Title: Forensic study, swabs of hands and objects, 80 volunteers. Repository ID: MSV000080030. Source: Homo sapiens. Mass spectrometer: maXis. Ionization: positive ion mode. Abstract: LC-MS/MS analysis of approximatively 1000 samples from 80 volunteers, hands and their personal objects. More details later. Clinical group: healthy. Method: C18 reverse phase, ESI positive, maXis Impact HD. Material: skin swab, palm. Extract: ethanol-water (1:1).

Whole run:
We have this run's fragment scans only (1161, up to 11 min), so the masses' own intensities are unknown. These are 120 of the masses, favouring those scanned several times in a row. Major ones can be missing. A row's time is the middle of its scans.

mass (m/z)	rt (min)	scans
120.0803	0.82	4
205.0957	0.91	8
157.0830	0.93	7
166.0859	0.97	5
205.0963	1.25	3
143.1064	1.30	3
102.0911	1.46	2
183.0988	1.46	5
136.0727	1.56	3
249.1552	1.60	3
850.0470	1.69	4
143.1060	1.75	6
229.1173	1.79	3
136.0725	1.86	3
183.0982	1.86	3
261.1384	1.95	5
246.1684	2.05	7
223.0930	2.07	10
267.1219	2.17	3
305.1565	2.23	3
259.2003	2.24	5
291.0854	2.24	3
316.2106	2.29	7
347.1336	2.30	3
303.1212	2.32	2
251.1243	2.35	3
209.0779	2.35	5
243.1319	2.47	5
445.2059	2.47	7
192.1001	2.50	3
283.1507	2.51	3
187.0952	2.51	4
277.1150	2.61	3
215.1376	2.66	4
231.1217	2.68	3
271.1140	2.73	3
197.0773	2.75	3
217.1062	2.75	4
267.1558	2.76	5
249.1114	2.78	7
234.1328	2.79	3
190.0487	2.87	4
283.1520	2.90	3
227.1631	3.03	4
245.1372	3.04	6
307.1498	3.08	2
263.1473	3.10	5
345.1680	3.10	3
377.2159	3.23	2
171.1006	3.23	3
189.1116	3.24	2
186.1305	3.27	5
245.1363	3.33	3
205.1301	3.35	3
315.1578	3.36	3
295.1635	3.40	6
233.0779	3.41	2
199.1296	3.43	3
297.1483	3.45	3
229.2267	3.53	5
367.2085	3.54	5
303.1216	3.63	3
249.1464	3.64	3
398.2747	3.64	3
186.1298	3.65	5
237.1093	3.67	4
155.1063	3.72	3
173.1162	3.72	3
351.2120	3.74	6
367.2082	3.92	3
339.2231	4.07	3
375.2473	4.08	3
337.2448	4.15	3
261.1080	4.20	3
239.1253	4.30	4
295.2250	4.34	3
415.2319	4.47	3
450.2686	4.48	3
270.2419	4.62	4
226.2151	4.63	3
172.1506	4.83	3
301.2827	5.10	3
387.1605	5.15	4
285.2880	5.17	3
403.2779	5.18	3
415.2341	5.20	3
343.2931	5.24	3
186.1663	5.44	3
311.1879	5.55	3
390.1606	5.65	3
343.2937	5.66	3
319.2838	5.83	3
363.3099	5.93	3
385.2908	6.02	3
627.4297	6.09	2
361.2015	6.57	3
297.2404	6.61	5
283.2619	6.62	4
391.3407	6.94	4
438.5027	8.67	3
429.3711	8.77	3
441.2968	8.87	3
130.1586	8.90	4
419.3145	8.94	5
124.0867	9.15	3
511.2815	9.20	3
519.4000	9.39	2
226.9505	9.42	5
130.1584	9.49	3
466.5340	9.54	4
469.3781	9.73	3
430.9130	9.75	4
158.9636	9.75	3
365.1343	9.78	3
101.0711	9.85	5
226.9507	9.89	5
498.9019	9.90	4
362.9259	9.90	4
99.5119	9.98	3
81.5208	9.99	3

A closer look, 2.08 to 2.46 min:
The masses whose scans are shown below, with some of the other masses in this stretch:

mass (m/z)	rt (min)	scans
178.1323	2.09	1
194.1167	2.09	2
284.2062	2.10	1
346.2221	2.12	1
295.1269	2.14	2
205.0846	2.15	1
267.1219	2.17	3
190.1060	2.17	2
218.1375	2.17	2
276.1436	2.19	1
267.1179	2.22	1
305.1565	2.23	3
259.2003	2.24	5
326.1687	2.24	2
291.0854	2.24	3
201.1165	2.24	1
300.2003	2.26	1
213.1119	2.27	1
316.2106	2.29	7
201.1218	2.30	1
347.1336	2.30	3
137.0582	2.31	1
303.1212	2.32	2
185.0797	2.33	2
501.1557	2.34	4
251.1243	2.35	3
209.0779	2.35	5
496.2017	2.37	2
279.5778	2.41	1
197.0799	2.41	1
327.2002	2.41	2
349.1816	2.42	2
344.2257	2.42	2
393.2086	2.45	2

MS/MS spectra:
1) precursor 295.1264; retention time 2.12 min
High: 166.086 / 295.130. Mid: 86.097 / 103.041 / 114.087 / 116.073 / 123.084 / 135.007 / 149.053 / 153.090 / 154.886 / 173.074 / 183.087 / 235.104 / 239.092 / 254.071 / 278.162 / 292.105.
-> Low-mass fragments fit 86.097 C5H12N+.

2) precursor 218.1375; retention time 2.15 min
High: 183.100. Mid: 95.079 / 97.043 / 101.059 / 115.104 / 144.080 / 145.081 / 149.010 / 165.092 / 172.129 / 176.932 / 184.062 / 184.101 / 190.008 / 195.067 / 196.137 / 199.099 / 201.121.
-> Ion formula C10H20NO4+; adduct and structure open.

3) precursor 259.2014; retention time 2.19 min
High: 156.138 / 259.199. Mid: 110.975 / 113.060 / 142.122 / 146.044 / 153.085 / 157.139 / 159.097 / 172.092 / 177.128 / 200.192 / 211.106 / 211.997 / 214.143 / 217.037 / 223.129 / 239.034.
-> Losses from the precursor: C2H7N to 214.143. Low-mass fragments fit 113.060 C6H9O2+.

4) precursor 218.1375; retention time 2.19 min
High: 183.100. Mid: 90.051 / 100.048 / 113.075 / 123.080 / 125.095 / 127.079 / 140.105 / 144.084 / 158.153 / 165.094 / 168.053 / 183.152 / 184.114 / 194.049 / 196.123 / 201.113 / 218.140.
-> Ion formula C10H20NO4+; adduct and structure open. Much of the strong signal is not assigned to this ion.

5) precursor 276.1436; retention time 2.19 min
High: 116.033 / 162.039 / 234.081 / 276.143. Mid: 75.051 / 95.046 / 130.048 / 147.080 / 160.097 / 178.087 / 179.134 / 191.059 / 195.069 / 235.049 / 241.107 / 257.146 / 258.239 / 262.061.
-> Losses from the precursor: H2O + NH3 to 241.107. Low-mass fragments fit 160.097 C7H14NO3+, 116.033 C4H6NO3+.

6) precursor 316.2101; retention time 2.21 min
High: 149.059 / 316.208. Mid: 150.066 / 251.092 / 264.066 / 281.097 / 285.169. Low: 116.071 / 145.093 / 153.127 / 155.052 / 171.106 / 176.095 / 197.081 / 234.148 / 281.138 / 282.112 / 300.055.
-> Losses from the precursor: CH5N to 285.169. Low-mass fragments fit 116.071 C5H10NO2+.

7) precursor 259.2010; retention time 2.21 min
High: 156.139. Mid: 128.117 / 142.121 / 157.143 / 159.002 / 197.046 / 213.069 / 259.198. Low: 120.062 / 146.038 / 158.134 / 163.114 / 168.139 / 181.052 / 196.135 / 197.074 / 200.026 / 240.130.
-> Tentative composition C13H27N2O3+. Much of the strong signal is not assigned to this ion.

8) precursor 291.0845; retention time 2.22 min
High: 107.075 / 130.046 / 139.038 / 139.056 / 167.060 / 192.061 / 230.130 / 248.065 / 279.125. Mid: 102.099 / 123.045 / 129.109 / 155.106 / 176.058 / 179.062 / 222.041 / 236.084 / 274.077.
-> Ion formula C15H15O6+; adduct and structure open. This scan alone may not settle the call. Much of the strong signal is not assigned to this ion.

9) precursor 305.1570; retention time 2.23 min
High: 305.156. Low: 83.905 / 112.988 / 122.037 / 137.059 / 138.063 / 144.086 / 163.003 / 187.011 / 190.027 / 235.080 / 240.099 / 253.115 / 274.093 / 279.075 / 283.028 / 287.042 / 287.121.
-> Tentative composition C12H26NaO7+. Another ion of the same compound would help confirm this.

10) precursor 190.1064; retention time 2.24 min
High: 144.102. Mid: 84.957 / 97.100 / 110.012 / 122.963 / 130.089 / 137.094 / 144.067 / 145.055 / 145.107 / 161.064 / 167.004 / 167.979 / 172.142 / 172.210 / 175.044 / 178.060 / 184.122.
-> Tentative composition C8H16NO4+. Much of the strong signal is not assigned to this ion.

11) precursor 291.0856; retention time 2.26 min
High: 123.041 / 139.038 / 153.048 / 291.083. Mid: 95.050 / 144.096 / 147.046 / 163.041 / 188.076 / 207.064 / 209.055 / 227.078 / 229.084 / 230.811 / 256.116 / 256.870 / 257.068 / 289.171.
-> Tentatively epicatechin, Oc1cc(O)c2c(c1)OC(c1ccc(O)c(O)c1)C(O)C2 or a related isomer (C15H14O6, [M+H]+). Much of the strong signal is not assigned to this ion.

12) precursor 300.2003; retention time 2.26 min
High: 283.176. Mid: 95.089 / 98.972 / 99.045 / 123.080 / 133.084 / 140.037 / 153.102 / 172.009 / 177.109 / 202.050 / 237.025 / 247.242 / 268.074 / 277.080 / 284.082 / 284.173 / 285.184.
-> Ion formula C12H30NO7+; adduct and structure open. This scan alone may not settle the call. Much of the strong signal is not assigned to this ion.

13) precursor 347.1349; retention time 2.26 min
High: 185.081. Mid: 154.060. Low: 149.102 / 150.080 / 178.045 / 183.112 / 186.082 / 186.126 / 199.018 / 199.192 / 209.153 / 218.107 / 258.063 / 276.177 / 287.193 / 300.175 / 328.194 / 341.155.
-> Tentative composition C15H23O9+. This scan alone may not settle the call. Much of the strong signal is not assigned to this ion.

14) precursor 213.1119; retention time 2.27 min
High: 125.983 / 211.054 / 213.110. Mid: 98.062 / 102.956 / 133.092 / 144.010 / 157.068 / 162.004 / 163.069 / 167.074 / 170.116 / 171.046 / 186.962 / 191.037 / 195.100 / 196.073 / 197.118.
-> Tentative composition C11H17O4+. The call may need more than this one scan. Much of the strong signal is not assigned to this ion.

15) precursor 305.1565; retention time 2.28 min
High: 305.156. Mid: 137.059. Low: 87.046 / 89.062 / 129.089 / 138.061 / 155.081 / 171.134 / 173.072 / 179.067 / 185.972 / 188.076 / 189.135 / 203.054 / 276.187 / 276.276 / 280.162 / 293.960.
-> Ion formula C12H26NaO7+; adduct and structure open. Another ion of the same compound would help confirm this.

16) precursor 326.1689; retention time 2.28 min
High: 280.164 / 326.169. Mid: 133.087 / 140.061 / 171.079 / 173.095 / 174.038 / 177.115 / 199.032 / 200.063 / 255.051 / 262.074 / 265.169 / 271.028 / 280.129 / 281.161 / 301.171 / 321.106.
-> Losses from the precursor: CH2O2 to 280.164, C2H6O to 280.129. Ranked ion formulas (unconfirmed): C15H24N3O5+, score 0.15.

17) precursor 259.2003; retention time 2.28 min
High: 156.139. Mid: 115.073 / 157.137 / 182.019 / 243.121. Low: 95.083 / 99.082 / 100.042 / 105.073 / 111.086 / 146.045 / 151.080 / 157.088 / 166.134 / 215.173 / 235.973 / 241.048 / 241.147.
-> Tentative composition C13H27N2O3+. Much of the strong signal is not assigned to this ion.

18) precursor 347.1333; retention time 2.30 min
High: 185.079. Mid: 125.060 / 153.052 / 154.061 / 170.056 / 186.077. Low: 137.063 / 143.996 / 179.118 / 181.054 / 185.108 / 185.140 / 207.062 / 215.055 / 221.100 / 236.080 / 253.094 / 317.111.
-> Ion C15H23O9+, likely [M+H]+ of C15H22O9; structure open. This scan alone may not settle the call.
Annotated peaks:
- m/z 215.055 C9H11O6+
- m/z 185.079 C9H13O4+
- m/z 170.056 C8H10O4+•
- m/z 154.061 C8H10O3+•
- m/z 125.060 C7H9O2+

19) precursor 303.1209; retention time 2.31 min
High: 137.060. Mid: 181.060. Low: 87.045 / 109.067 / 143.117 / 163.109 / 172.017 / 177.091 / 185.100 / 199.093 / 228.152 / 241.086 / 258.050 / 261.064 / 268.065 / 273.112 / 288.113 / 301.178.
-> Tentative composition C17H19O5+.

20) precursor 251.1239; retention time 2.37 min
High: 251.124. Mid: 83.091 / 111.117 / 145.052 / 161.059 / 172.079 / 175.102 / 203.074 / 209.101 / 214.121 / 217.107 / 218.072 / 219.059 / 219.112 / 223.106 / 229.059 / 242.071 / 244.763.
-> Tentative composition C12H20NaO4+. Another ion of the same compound would help confirm this. Much of the strong signal is not assigned to this ion.

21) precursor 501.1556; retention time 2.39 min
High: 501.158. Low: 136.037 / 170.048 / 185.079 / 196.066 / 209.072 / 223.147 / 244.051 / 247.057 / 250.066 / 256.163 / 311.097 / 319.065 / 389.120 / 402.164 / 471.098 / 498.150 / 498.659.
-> Ion formula C20H30NaO13+; adduct and structure open. Another ion of the same compound would help confirm this.
Annotated peaks:
- m/z 501.158 precursor
- m/z 311.097 C11H19O10+
- m/z 247.057 C11H12NaO5+
- m/z 223.147 C17H19+

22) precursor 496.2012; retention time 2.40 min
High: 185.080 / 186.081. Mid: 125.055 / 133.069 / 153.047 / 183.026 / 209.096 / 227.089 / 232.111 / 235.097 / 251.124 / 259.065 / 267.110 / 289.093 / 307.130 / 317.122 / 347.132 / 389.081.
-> Tentative composition C20H34NO13+. Another ion of the same compound would help confirm this.

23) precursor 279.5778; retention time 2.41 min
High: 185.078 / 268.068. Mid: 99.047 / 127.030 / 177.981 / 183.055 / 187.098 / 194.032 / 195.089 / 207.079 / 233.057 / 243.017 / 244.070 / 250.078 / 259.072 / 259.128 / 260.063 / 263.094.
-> Unknown.

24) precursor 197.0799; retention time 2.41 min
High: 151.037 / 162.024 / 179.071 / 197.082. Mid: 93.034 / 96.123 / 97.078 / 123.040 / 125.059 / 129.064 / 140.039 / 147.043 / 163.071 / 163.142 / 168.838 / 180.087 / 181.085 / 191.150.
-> Ion C10H13O4+, likely [M+H]+ of C10H12O4; structure open. Much of the strong signal is not assigned to this ion.

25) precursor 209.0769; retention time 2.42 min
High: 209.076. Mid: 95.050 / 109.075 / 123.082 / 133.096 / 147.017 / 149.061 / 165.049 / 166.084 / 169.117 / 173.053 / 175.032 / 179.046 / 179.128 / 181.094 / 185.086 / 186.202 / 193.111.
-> Tentative composition C9H14NaO4+. Another ion of the same compound would help confirm this. Much of the strong signal is not assigned to this ion.

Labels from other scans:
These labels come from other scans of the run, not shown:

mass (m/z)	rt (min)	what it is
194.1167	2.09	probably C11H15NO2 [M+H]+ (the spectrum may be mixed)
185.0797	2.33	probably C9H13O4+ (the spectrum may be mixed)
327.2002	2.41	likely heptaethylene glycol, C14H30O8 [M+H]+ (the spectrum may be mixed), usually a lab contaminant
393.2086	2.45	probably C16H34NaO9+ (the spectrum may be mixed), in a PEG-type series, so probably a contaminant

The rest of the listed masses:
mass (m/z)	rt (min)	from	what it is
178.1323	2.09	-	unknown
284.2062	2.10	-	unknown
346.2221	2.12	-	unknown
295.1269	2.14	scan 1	unknown
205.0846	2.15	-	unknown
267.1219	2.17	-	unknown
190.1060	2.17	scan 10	tentatively C8H16NO4+ (the spectrum may be mixed)
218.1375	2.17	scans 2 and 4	probably C10H20NO4+
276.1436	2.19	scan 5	unknown
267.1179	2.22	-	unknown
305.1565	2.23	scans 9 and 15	tentatively C12H26NaO7+, in a PEG-type series, so probably a contaminant
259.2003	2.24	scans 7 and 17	tentatively C13H27N2O3+ (the spectrum may be mixed)
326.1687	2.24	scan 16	unknown
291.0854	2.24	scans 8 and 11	tentatively epicatechin or an isomer, C15H14O6 [M+H]+ (the spectrum may be mixed)
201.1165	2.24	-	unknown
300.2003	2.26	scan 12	probably C12H30NO7+ (the spectrum may be mixed), in a PEG-type series, so probably a contaminant
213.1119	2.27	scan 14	tentatively C11H17O4+ (the spectrum may be mixed)
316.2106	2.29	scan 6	unknown
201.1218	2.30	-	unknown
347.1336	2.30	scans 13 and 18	probably C15H22O9 [M+H]+
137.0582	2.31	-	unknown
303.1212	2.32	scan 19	tentatively C17H19O5+
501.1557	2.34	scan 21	probably C20H30NaO13+
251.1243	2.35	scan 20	tentatively C12H20NaO4+ (the spectrum may be mixed)
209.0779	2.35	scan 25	tentatively C9H14NaO4+ (the spectrum may be mixed)
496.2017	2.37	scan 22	tentatively C20H34NO13+
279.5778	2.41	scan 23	unknown
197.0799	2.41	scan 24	probably C10H12O4 [M+H]+ (the spectrum may be mixed)
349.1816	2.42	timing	probably [M+Na]+ of the molecule that gives 327.2002 (likely heptaethylene glycol), usually a lab contaminant
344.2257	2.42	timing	probably [M+NH4]+ of the molecule that gives 327.2002 (likely heptaethylene glycol), usually a lab contaminant

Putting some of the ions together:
- At 2.41 min, 3 masses probably come from one molecule, likely heptaethylene glycol (C14H30O8), usually a lab contaminant: 327.2002 [M+H]+, 349.1816 [M+Na]+ and 344.2257 [M+NH4]+.